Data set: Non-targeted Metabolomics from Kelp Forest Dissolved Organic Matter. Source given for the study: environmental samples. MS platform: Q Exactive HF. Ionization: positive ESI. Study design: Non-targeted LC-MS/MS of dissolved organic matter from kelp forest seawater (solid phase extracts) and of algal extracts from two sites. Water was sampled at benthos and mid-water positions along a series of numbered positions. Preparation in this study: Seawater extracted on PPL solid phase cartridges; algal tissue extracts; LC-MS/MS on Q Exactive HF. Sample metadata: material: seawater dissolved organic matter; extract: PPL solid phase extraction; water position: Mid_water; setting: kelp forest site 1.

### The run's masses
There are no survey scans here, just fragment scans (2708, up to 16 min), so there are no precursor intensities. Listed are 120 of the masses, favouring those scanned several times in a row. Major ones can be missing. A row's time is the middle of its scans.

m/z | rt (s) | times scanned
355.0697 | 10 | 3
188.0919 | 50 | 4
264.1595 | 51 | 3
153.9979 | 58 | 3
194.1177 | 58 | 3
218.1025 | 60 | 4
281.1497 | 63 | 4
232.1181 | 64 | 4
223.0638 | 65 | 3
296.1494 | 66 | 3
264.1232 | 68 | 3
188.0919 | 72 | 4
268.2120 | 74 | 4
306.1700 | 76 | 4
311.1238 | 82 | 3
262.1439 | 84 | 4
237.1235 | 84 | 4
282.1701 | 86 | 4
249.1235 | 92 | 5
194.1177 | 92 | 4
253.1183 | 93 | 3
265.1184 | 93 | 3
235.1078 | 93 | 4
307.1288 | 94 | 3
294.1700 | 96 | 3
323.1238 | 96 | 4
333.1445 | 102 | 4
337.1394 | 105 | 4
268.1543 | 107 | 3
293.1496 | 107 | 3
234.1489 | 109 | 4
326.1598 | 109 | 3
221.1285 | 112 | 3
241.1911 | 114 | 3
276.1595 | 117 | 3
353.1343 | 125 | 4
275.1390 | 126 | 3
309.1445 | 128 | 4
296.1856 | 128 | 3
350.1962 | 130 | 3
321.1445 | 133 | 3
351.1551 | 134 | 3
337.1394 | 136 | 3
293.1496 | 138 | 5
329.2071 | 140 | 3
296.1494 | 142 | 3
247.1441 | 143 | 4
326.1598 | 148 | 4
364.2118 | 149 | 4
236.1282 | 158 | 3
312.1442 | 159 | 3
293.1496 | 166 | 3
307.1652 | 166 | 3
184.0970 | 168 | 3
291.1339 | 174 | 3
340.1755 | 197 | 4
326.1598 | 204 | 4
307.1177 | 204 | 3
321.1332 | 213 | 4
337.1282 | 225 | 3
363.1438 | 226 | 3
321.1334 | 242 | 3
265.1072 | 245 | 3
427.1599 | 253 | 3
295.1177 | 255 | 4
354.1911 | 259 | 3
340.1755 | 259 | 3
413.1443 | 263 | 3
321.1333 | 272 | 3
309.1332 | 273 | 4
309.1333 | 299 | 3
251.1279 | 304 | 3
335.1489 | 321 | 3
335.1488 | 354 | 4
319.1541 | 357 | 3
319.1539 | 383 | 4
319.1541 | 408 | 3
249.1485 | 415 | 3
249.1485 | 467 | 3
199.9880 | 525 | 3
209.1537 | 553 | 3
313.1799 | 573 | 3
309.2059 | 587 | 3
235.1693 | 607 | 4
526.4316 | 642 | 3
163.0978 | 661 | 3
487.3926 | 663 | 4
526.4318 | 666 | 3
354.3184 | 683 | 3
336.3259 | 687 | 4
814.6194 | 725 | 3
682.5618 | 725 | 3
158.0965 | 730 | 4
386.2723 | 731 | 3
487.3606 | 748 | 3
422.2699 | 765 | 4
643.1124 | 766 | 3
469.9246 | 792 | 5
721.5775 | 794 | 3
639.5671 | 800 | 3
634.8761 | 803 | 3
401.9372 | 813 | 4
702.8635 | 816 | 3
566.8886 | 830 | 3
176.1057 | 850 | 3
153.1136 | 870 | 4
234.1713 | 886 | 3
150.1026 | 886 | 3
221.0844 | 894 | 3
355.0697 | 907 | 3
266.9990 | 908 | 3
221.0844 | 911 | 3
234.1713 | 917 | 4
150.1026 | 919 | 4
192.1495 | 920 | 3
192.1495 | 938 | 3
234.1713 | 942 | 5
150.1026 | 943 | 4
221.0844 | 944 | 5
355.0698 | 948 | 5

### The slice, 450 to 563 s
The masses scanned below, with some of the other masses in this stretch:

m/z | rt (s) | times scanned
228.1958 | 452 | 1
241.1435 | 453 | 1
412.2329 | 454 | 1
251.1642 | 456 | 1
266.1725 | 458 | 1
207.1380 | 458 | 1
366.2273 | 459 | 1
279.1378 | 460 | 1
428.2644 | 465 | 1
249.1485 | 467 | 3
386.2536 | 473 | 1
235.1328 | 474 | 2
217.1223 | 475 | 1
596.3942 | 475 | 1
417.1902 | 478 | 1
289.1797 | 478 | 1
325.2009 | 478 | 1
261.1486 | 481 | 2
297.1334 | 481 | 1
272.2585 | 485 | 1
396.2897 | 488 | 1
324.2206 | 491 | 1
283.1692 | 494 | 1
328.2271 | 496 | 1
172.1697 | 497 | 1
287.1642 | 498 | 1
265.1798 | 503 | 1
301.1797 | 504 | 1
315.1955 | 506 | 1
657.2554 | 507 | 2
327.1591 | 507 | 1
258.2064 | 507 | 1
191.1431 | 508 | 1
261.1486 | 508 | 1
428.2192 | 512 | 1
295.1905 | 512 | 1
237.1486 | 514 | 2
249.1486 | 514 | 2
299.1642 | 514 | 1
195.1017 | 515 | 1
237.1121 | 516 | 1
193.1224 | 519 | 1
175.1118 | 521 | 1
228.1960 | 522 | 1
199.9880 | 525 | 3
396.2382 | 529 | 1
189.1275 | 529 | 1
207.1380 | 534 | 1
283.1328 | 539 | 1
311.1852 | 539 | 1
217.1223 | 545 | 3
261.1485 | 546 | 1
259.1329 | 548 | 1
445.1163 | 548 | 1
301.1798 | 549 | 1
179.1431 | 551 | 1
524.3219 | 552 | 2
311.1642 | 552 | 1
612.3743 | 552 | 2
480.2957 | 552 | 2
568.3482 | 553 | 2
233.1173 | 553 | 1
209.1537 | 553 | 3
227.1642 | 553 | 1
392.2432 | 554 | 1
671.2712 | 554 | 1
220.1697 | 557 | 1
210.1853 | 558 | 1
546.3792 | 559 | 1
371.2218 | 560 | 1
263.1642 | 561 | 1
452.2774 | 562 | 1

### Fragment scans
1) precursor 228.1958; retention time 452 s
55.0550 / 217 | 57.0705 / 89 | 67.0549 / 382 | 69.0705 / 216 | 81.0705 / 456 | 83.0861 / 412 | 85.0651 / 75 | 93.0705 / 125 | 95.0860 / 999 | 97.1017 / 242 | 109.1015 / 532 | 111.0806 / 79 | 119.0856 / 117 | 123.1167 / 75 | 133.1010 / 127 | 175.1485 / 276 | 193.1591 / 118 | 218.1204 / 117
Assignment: The ion is C13H26NO2+. (p = 1.00). Likely class: Fatty Acyls.
Peaks:
- 55.0550 = C4H7+
- 57.0705 = C4H9+
- 67.0549 = C5H7+
- 69.0705 = C5H9+
- 81.0705 = C6H9+
- 83.0861 = C6H11+
- 85.0651 = C5H9O+
- 93.0705 = C7H9+
- 95.0860 = C7H11+
- 97.1017 = C7H13+
- 109.1015 = C8H13+
- 111.0806 = C7H11O+
- 119.0856 = C9H11+
- 123.1167 = C9H15+
- 133.1010 = C10H13+
- 175.1485 = C13H19+ (2 H2O + NH3 lost)
- 193.1591 = C13H21O+ (H2O + NH3 lost)

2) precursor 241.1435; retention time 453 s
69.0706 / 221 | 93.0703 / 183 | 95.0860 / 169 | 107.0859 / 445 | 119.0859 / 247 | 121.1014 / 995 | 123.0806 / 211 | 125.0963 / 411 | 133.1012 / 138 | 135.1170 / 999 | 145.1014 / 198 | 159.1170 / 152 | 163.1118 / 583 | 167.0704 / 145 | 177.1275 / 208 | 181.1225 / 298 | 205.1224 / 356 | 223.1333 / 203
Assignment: C13H21O4+; most likely C13H20O4 as [M+H]+. No structure assigned. (p = 0.96).
Peaks:
- 69.0706 = C5H9+
- 93.0703 = C7H9+
- 95.0860 = C7H11+
- 107.0859 = C8H11+
- 119.0859 = C9H11+
- 121.1014 = C9H13+
- 123.0806 = C8H11O+
- 125.0963 = C8H13O+
- 133.1012 = C10H13+
- 135.1170 = C10H15+
- 145.1014 = C11H13+
- 159.1170 = C12H15+
- 163.1118 = C11H15O+ (C2H6O3 lost)
- 167.0704 = C9H11O3+ (C4H10O lost)
- 177.1275 = C12H17O+ (CH2O2 + H2O lost)
- 181.1225 = C11H17O2+ (C2H4O2 lost)
- 205.1224 = C13H17O2+ (2 H2O lost)
- 223.1333 = C13H19O3+ (H2O lost)

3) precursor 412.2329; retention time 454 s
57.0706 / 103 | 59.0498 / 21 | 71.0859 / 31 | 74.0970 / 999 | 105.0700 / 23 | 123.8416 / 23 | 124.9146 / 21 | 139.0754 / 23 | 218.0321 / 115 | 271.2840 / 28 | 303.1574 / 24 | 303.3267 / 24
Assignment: Ion formula probably C21H34NO7+. (p = 0.61).
Peaks:
- 57.0706 = C4H9+
- 74.0970 = C4H12N+

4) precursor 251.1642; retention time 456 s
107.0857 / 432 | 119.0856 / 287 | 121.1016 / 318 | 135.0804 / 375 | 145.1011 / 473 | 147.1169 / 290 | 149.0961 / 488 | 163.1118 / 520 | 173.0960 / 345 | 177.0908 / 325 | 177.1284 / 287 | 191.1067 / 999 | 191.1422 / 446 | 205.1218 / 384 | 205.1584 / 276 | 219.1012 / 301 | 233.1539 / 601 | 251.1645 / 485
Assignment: C15H23O3+; most likely C15H22O3 as [M+H]+. No structure assigned. (p = 0.93).
Peaks:
- 107.0857 = C8H11+
- 119.0856 = C9H11+
- 121.1016 = C9H13+
- 135.0804 = C9H11O+
- 145.1011 = C11H13+
- 147.1169 = C11H15+
- 149.0961 = C10H13O+
- 163.1118 = C11H15O+ (C4H8O2 lost)
- 173.0960 = C12H13O+
- 177.0908 = C11H13O2+ (C4H10O lost)
- 177.1284 = C12H17O+ (C3H6O2 lost)
- 191.1067 = C12H15O2+ (C3H8O lost)
- 205.1218 = C13H17O2+ (C2H6O lost)
- 205.1584 = C14H21O+ (CH2O2 lost)
- 233.1539 = C15H21O2+ (H2O lost)
- 251.1645 = C15H23O3+ precursor

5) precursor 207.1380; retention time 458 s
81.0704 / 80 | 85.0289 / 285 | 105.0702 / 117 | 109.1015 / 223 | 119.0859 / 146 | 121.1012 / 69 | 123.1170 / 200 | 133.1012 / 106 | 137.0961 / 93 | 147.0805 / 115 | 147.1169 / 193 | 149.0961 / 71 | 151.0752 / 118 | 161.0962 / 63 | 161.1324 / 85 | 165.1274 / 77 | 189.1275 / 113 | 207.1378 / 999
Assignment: The ion is C13H19O2+. (p = 0.99).
Peaks:
- 81.0704 = C6H9+
- 85.0289 = C4H5O2+
- 105.0702 = C8H9+
- 109.1015 = C8H13+ (C5H6O2 lost)
- 119.0859 = C9H11+ (C4H8O2 lost)
- 121.1012 = C9H13+ (C4H6O2 lost)
- 123.1170 = C9H15+ (C4H4O2 lost)
- 133.1012 = C10H13+ (C3H6O2 lost)
- 137.0961 = C9H13O+ (C4H6O lost)
- 147.0805 = C10H11O+ (C3H8O lost)
- 147.1169 = C11H15+ (C2H4O2 lost)
- 149.0961 = C10H13O+ (C3H6O lost)
- 151.0752 = C9H11O2+ (C4H8 lost)
- 161.0962 = C11H13O+ (C2H6O lost)
- 161.1324 = C12H17+ (CH2O2 lost)
- 165.1274 = C11H17O+ (C2H2O lost)
- 189.1275 = C13H17O+ (H2O lost)
- 207.1378 = C13H19O2+ precursor

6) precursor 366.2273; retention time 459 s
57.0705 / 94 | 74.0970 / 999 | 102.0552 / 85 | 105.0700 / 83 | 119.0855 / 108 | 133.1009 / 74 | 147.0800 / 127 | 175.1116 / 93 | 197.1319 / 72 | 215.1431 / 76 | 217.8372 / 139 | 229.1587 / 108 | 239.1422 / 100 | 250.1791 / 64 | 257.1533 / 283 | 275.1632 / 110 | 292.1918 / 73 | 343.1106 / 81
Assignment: Ion formula probably C20H32NO5+. (p = 0.81).
Peaks:
- 57.0705 = C4H9+
- 105.0700 = C8H9+
- 119.0855 = C9H11+
- 133.1009 = C10H13+
- 147.0800 = C10H11O+
- 175.1116 = C12H15O+
- 197.1319 = C15H17+
- 215.1431 = C15H19O+
- 229.1587 = C16H21O+
- 257.1533 = C17H21O2+
- 292.1918 = C17H26NO3+ (C3H6O2 lost)

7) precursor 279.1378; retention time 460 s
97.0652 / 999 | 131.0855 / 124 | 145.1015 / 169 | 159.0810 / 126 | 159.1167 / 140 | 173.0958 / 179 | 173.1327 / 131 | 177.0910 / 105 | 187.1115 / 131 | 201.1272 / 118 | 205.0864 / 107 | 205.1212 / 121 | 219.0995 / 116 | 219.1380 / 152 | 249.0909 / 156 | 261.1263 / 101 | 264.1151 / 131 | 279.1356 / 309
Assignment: Ion formula probably C19H19O2+. (p = 0.63).
Peaks:
- 97.0652 = C6H9O+
- 131.0855 = C10H11+
- 145.1015 = C11H13+
- 159.0810 = C11H11O+
- 159.1167 = C12H15+
- 173.0958 = C12H13O+
- 177.0910 = C11H13O2+
- 187.1115 = C13H15O+ (C6H4O lost)
- 249.0909 = C17H13O2+ (C2H6 lost)
- 264.1151 = C18H16O2+•
- 279.1356 = C19H19O2+ precursor

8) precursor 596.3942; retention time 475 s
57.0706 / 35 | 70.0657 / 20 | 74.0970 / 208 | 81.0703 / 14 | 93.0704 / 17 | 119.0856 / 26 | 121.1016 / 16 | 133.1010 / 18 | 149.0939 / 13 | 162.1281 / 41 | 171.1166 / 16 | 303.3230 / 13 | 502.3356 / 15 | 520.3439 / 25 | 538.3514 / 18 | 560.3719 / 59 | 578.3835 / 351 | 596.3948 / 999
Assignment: The ion is C36H54NO6+. (p = 0.96).
Peaks:
- 57.0706 = C4H9+
- 70.0657 = C4H8N+
- 74.0970 = C4H12N+
- 81.0703 = C6H9+
- 93.0704 = C7H9+
- 119.0856 = C9H11+
- 121.1016 = C9H13+
- 133.1010 = C10H13+
- 162.1281 = C11H16N+
- 171.1166 = C13H15+
- 520.3439 = C33H46NO4+ (C3H8O2 lost)
- 578.3835 = C36H52NO5+ (H2O lost)
- 596.3948 = C36H54NO6+ precursor

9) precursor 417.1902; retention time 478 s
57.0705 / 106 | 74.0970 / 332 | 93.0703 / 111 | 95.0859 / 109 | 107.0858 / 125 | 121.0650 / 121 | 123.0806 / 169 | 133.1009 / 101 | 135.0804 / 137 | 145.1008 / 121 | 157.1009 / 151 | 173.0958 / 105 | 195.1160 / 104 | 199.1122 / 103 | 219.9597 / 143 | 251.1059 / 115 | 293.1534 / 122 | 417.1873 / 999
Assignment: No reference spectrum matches. No formula scored well. Small ions: 135.0804 C9H11O+, 123.0806 C8H11O+, 121.0650 C8H9O+, 107.0858 C8H11+, 95.0859 C7H11+, 93.0703 C7H9+, 74.0970 C4H12N+, 57.0705 C4H9+.

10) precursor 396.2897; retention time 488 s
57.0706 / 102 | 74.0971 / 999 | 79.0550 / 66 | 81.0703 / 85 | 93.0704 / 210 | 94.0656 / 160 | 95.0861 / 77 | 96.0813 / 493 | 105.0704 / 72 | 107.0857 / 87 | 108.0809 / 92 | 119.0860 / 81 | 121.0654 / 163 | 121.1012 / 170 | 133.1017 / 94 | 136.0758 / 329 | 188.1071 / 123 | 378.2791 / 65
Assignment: The ion is C26H38NO2+. (p = 0.99).
Peaks:
- 57.0706 = C4H9+
- 74.0971 = C4H12N+
- 79.0550 = C6H7+
- 81.0703 = C6H9+
- 93.0704 = C7H9+
- 94.0656 = C6H8N+
- 95.0861 = C7H11+
- 96.0813 = C6H10N+
- 105.0704 = C8H9+
- 107.0857 = C8H11+
- 108.0809 = C7H10N+
- 119.0860 = C9H11+
- 121.0654 = C8H9O+
- 121.1012 = C9H13+
- 133.1017 = C10H13+
- 136.0758 = C8H10NO+
- 188.1071 = C12H14NO+
- 378.2791 = C26H36NO+ (H2O lost)

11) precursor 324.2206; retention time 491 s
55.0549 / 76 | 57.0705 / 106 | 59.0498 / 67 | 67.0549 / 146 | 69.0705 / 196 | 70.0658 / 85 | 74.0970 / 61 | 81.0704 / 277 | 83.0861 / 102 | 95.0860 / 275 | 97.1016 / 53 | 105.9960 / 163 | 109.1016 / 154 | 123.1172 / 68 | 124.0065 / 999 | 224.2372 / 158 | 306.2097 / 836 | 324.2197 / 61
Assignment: C15H34NO4S+; most likely C15H33NO4S as [M+H]+. No structure assigned. (p = 0.98). Likely class: Organic sulfonic acids and derivatives.
Peaks:
- 55.0549 = C4H7+
- 57.0705 = C4H9+
- 59.0498 = C3H7O+
- 67.0549 = C5H7+
- 69.0705 = C5H9+
- 70.0658 = C4H8N+
- 74.0970 = C4H12N+
- 81.0704 = C6H9+
- 83.0861 = C6H11+
- 95.0860 = C7H11+
- 97.1016 = C7H13+
- 105.9960 = C2H4NO2S+
- 109.1016 = C8H13+
- 123.1172 = C9H15+
- 124.0065 = C2H6NO3S+
- 224.2372 = C15H30N+
- 306.2097 = C15H32NO3S+ (H2O lost)
- 324.2197 = C15H34NO4S+ precursor
Ranked candidates for C15H33NO4S [M+H]+:
- CCCCCCCCCCCCC(O)C(N)CS(=O)(=O)O (in silico) 16%
- something else 84%

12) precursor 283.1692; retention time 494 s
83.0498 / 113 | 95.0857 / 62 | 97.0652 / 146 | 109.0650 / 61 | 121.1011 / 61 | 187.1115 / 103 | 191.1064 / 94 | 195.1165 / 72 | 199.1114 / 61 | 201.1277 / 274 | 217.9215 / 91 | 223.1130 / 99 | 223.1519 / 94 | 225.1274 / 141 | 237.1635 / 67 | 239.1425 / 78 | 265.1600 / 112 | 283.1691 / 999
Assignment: The ion is C19H23O2+. (p = 1.00).
Peaks:
- 83.0498 = C5H7O+
- 95.0857 = C7H11+
- 97.0652 = C6H9O+
- 109.0650 = C7H9O+
- 121.1011 = C9H13+
- 187.1115 = C13H15O+ (C6H8O lost)
- 191.1064 = C12H15O2+ (C7H8 lost)
- 195.1165 = C15H15+ (C4H8O2 lost)
- 199.1114 = C14H15O+ (C5H8O lost)
- 201.1277 = C14H17O+ (C5H6O lost)
- 223.1130 = C16H15O+ (C3H8O lost)
- 225.1274 = C16H17O+ (C3H6O lost)
- 237.1635 = C18H21+ (CH2O2 lost)
- 265.1600 = C19H21O+ (H2O lost)
- 283.1691 = C19H23O2+ precursor

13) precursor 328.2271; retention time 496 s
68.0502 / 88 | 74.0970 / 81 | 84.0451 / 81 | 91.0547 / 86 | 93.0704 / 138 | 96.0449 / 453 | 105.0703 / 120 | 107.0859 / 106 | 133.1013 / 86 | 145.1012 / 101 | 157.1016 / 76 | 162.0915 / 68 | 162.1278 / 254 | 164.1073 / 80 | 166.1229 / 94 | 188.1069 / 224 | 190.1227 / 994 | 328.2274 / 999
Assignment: The ion is C21H30NO2+. (p = 0.99).
Peaks:
- 68.0502 = C4H6N+
- 74.0970 = C4H12N+
- 84.0451 = C4H6NO+
- 91.0547 = C7H7+
- 93.0704 = C7H9+
- 96.0449 = C5H6NO+
- 105.0703 = C8H9+
- 107.0859 = C8H11+
- 133.1013 = C10H13+
- 145.1012 = C11H13+
- 157.1016 = C12H13+
- 162.0915 = C10H12NO+
- 162.1278 = C11H16N+
- 164.1073 = C10H14NO+
- 166.1229 = C10H16NO+
- 188.1069 = C12H14NO+
- 190.1227 = C12H16NO+
- 328.2274 = C21H30NO2+ precursor

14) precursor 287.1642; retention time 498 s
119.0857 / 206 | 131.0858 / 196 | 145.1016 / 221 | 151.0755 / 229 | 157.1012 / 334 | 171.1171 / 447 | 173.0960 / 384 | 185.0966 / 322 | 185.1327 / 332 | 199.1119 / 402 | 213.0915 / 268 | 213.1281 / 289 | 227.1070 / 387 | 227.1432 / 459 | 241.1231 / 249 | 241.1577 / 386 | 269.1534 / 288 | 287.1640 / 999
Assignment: The ion is C18H23O3+. A better scan would help confirm this. (p = 0.98).
Peaks:
- 119.0857 = C9H11+
- 131.0858 = C10H11+
- 145.1016 = C11H13+
- 151.0755 = C9H11O2+
- 157.1012 = C12H13+
- 171.1171 = C13H15+
- 173.0960 = C12H13O+
- 185.0966 = C13H13O+
- 185.1327 = C14H17+
- 199.1119 = C14H15O+ (C4H8O2 lost)
- 213.0915 = C14H13O2+ (C4H10O lost)
- 213.1281 = C15H17O+ (C3H6O2 lost)
- 227.1070 = C15H15O2+ (C3H8O lost)
- 227.1432 = C16H19O+ (C2H4O2 lost)
- 241.1231 = C16H17O2+ (C2H6O lost)
- 269.1534 = C18H21O2+ (H2O lost)
- 287.1640 = C18H23O3+ precursor

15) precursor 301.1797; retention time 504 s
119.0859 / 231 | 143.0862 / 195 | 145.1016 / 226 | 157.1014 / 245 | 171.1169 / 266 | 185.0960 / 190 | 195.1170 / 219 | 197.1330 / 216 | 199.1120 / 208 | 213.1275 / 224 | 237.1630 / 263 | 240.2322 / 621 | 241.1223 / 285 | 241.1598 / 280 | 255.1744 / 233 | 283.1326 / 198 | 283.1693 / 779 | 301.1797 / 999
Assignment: The ion is C19H25O3+. (p = 1.00).
Peaks:
- 119.0859 = C9H11+
- 143.0862 = C11H11+
- 145.1016 = C11H13+
- 157.1014 = C12H13+
- 171.1169 = C13H15+
- 185.0960 = C13H13O+
- 195.1170 = C15H15+
- 197.1330 = C15H17+
- 199.1120 = C14H15O+
- 213.1275 = C15H17O+ (C4H8O2 lost)
- 241.1223 = C16H17O2+ (C3H8O lost)
- 241.1598 = C17H21O+ (C2H4O2 lost)
- 255.1744 = C18H23O+ (CH2O2 lost)
- 283.1693 = C19H23O2+ (H2O lost)
- 301.1797 = C19H25O3+ precursor

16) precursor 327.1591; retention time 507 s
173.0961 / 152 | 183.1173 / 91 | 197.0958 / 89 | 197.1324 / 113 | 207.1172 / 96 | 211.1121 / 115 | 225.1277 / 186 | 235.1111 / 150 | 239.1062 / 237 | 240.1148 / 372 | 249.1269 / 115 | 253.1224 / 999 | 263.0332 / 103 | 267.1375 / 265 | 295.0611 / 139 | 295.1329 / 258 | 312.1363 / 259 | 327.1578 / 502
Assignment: The ion is C20H23O4+. (p = 1.00).
Peaks:
- 173.0961 = C12H13O+
- 183.1173 = C14H15+
- 197.0958 = C14H13O+
- 197.1324 = C15H17+
- 207.1172 = C16H15+
- 211.1121 = C15H15O+
- 225.1277 = C16H17O+
- 239.1062 = C16H15O2+ (C4H8O2 lost)
- 240.1148 = C16H16O2+•
- 253.1224 = C17H17O2+ (C3H6O2 lost)
- 267.1375 = C18H19O2+ (C2H4O2 lost)
- 295.1329 = C19H19O3+ (CH4O lost)
- 312.1363 = C19H20O4+•
- 327.1578 = C20H23O4+ precursor

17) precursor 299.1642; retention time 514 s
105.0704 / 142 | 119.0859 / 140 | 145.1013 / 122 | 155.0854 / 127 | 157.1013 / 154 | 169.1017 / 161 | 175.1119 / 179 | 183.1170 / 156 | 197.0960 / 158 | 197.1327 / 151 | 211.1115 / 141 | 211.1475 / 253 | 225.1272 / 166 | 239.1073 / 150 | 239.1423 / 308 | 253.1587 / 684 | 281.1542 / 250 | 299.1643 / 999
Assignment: The ion is C19H23O3+. (p = 0.99).
Peaks:
- 105.0704 = C8H9+
- 119.0859 = C9H11+
- 145.1013 = C11H13+
- 155.0854 = C12H11+
- 157.1013 = C12H13+
- 169.1017 = C13H13+
- 175.1119 = C12H15O+
- 183.1170 = C14H15+
- 197.0960 = C14H13O+
- 197.1327 = C15H17+
- 211.1115 = C15H15O+ (C4H8O2 lost)
- 225.1272 = C16H17O+ (C3H6O2 lost)
- 239.1073 = C16H15O2+ (C3H8O lost)
- 253.1587 = C18H21O+ (CH2O2 lost)
- 281.1542 = C19H21O2+ (H2O lost)
- 299.1643 = C19H23O3+ precursor

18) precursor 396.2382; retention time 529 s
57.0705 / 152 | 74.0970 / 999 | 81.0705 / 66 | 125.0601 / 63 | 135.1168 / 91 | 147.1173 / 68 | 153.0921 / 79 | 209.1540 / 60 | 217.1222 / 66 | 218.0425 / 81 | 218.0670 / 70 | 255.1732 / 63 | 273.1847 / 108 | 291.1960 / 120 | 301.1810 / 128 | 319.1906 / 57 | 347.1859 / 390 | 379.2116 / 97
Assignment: The ion is C21H34NO6+. (p = 1.00).
Peaks:
- 57.0705 = C4H9+
- 81.0705 = C6H9+
- 125.0601 = C7H9O2+
- 135.1168 = C10H15+
- 147.1173 = C11H15+
- 153.0921 = C9H13O2+
- 209.1540 = C13H21O2+
- 217.1222 = C14H17O2+
- 218.0670 = C8H12NO6+
- 273.1847 = C18H25O2+
- 291.1960 = C18H27O3+
- 301.1810 = C19H25O3+
- 319.1906 = C19H27O4+ (C2H7NO2 lost)
- 347.1859 = C20H27O5+
- 379.2116 = C21H31O6+ (NH3 lost)

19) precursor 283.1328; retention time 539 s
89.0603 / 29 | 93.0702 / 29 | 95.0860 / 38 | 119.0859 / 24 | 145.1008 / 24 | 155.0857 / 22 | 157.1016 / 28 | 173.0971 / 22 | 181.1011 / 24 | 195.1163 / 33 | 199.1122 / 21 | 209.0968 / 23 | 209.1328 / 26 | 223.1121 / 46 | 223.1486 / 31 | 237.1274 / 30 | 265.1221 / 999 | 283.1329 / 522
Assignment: The ion is C18H19O3+. (p = 1.00).
Peaks:
- 223.1121 = C16H15O+ (C2H4O2 lost)
- 265.1221 = C18H17O2+ (H2O lost)
- 283.1329 = C18H19O3+ precursor

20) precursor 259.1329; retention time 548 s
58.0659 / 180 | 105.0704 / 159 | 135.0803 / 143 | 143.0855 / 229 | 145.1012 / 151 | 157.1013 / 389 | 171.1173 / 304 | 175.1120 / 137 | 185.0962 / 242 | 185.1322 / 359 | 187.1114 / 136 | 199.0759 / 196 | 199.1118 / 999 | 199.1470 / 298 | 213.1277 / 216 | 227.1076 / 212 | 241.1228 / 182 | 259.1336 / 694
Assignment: The ion is C16H19O3+. (p = 0.99).
Peaks:
- 105.0704 = C8H9+
- 135.0803 = C9H11O+
- 143.0855 = C11H11+
- 145.1012 = C11H13+
- 157.1013 = C12H13+
- 171.1173 = C13H15+ (C3H4O3 lost)
- 175.1120 = C12H15O+ (C4H4O2 lost)
- 185.0962 = C13H13O+ (C3H6O2 lost)
- 185.1322 = C14H17+ (C2H2O3 lost)
- 187.1114 = C13H15O+ (C3H4O2 lost)
- 199.0759 = C13H11O2+ (C3H8O lost)
- 199.1118 = C14H15O+ (C2H4O2 lost)
- 213.1277 = C15H17O+ (CH2O2 lost)
- 227.1076 = C15H15O2+ (CH4O lost)
- 241.1228 = C16H17O2+ (H2O lost)
- 259.1336 = C16H19O3+ precursor

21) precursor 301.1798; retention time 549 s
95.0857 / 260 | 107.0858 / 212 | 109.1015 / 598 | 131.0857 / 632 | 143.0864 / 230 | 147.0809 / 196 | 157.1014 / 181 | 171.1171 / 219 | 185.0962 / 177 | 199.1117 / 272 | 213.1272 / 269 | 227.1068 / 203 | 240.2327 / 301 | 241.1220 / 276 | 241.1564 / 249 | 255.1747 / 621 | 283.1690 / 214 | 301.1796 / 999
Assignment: The ion is C19H25O3+. (p = 0.99).
Peaks:
- 95.0857 = C7H11+
- 107.0858 = C8H11+
- 109.1015 = C8H13+
- 131.0857 = C10H11+
- 143.0864 = C11H11+
- 147.0809 = C10H11O+
- 157.1014 = C12H13+
- 171.1171 = C13H15+
- 185.0962 = C13H13O+
- 199.1117 = C14H15O+
- 213.1272 = C15H17O+ (C4H8O2 lost)
- 227.1068 = C15H15O2+ (C4H10O lost)
- 241.1220 = C16H17O2+ (C3H8O lost)
- 255.1747 = C18H23O+ (CH2O2 lost)
- 283.1690 = C19H23O2+ (H2O lost)
- 301.1796 = C19H25O3+ precursor

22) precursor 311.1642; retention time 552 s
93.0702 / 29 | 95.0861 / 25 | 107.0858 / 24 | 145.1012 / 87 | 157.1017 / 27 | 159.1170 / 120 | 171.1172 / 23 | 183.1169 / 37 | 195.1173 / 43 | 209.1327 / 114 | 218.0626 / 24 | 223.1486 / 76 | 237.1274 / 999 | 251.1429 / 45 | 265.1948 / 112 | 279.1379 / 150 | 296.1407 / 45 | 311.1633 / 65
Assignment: The ion is C20H23O3+. (p = 1.00).
Peaks:
- 145.1012 = C11H13+
- 159.1170 = C12H15+
- 195.1173 = C15H15+
- 209.1327 = C16H17+
- 223.1486 = C17H19+ (C3H4O3 lost)
- 237.1274 = C17H17O+ (C3H6O2 lost)
- 251.1429 = C18H19O+ (C2H4O2 lost)
- 279.1379 = C19H19O2+ (CH4O lost)
- 311.1633 = C20H23O3+ precursor

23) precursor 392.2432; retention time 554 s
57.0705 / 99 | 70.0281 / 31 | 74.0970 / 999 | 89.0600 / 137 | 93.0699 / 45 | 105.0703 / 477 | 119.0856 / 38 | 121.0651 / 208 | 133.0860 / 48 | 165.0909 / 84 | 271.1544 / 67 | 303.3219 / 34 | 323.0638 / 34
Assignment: The ion is C22H34NO5+. (p = 1.00).
Peaks:
- 57.0705 = C4H9+
- 93.0699 = C7H9+
- 105.0703 = C8H9+
- 121.0651 = C8H9O+
- 165.0909 = C10H13O2+
- 271.1544 = C14H23O5+

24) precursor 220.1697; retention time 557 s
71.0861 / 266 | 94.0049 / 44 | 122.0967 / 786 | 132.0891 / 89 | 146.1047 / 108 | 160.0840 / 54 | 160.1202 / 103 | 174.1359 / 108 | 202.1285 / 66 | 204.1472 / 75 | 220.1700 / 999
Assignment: C14H22NO+; most likely C14H21NO as [M+H]+. No structure assigned. (p = 0.99).
Peaks:
- 71.0861 = C5H11+
- 122.0967 = C8H12N+ (C6H10O lost)
- 220.1700 = C14H22NO+ precursor
Ranked candidates for C14H21NO [M+H]+:
- N-(4-ethylphenyl)-2,3-dimethylbutanamide, CCc1ccc(NC(=O)C(C)C(C)C)cc1 15%
- CCc1ccccc1NC(=O)C(C)C(C)C (in silico) 3%
- something else 82%

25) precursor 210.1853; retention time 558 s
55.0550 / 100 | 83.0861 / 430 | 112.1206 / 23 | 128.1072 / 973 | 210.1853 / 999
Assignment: The ion is C13H24NO+. (p = 1.00).
Peaks:
- 55.0550 = C4H7+
- 83.0861 = C6H11+
- 128.1072 = C7H14NO+ (C6H10 lost)
- 210.1853 = C13H24NO+ precursor

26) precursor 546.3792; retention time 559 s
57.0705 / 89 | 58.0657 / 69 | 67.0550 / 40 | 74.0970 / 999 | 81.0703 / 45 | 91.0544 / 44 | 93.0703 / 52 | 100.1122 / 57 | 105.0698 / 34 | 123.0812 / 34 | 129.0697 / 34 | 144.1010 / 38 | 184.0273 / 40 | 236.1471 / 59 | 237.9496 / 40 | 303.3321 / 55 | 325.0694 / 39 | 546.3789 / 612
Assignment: The ion is C32H52NO6+. (p = 0.93).
Peaks:
- 57.0705 = C4H9+
- 58.0657 = C3H8N+
- 67.0550 = C5H7+
- 74.0970 = C4H12N+
- 81.0703 = C6H9+
- 91.0544 = C7H7+
- 93.0703 = C7H9+
- 100.1122 = C6H14N+
- 546.3789 = C32H52NO6+ precursor

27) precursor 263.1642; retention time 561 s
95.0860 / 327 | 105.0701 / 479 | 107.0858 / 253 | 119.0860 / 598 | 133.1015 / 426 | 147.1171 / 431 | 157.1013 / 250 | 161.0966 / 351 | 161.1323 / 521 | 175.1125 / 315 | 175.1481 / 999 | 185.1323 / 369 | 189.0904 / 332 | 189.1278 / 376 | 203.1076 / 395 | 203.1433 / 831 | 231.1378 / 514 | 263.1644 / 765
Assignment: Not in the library, but it fragments like Damsin (C=C1C(=O)OC2C1CCC(C)C1CCC(=O)C12C) offset by +14.0157 = +CH2. Ion C16H23O3+, neutral C16H22O3. The formula is firmer than the structure.
Peaks:
- 95.0860 = C7H11+
- 105.0701 = C8H9+
- 107.0858 = C8H11+
- 119.0860 = C9H11+
- 133.1015 = C10H13+
- 147.1171 = C11H15+
- 157.1013 = C12H13+
- 161.0966 = C11H13O+
- 161.1323 = C12H17+
- 175.1125 = C12H15O+ (C4H8O2 lost)
- 175.1481 = C13H19+ (C3H4O3 lost)
- 185.1323 = C14H17+ (C2H6O3 lost)
- 189.0904 = C12H13O2+ (C4H10O lost)
- 189.1278 = C13H17O+ (C3H6O2 lost)
- 203.1076 = C13H15O2+ (C3H8O lost)
- 203.1433 = C14H19O+ (C2H4O2 lost)
- 231.1378 = C15H19O2+ (CH4O lost)
- 263.1644 = C16H23O3+ precursor

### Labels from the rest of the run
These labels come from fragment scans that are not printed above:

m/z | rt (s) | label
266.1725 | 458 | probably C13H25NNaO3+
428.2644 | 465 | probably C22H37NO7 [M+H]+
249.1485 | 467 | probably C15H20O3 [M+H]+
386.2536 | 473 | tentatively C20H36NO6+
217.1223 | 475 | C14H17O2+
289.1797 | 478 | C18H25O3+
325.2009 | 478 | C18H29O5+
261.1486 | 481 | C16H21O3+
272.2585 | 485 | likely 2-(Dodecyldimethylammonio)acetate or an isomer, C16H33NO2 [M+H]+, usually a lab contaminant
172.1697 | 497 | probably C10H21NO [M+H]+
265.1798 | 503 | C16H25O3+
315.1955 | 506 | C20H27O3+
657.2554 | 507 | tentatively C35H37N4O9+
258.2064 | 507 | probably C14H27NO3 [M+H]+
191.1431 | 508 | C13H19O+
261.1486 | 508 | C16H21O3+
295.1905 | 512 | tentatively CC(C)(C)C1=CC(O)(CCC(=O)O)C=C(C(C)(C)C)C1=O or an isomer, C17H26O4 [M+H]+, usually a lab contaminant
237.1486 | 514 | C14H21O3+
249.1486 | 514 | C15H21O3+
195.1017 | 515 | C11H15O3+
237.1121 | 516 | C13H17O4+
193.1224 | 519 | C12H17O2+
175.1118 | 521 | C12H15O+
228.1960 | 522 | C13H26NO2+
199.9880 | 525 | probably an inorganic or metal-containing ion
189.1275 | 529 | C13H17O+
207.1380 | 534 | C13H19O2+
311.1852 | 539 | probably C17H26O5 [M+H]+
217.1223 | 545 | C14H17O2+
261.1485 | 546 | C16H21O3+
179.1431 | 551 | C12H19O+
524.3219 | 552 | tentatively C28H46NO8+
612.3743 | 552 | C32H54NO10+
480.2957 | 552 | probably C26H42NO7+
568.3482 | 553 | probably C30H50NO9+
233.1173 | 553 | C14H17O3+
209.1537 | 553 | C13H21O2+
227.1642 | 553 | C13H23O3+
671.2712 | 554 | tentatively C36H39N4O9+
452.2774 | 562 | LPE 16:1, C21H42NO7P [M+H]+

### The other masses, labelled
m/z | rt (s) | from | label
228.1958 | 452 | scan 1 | C13H26NO2+
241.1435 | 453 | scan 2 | probably C13H20O4 [M+H]+
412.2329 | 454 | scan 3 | tentatively C21H34NO7+
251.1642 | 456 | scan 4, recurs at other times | probably C15H22O3 [M+H]+ (perhaps background, or a peak's tail)
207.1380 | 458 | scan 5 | C13H19O2+
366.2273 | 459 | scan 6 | tentatively C20H32NO5+
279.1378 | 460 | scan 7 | tentatively C19H19O2+
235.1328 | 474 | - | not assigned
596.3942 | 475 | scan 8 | C36H54NO6+
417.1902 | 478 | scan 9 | not assigned
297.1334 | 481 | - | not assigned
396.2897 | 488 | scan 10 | C26H38NO2+
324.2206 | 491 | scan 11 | probably C15H33NO4S [M+H]+
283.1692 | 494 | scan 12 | C19H23O2+
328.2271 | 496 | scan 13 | C21H30NO2+
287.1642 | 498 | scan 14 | probably C18H23O3+
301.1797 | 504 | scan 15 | C19H25O3+
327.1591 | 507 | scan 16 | C20H23O4+
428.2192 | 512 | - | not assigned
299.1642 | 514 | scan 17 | C19H23O3+
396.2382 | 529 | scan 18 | C21H34NO6+
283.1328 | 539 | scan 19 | C18H19O3+
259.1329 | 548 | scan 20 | C16H19O3+
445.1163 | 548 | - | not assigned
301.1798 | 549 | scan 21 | C19H25O3+
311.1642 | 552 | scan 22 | C20H23O3+
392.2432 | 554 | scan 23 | C22H34NO5+
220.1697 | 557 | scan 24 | probably C14H21NO [M+H]+
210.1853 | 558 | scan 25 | C13H24NO+
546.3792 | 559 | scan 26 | C32H52NO6+
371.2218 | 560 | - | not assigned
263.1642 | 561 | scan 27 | C16H23O3+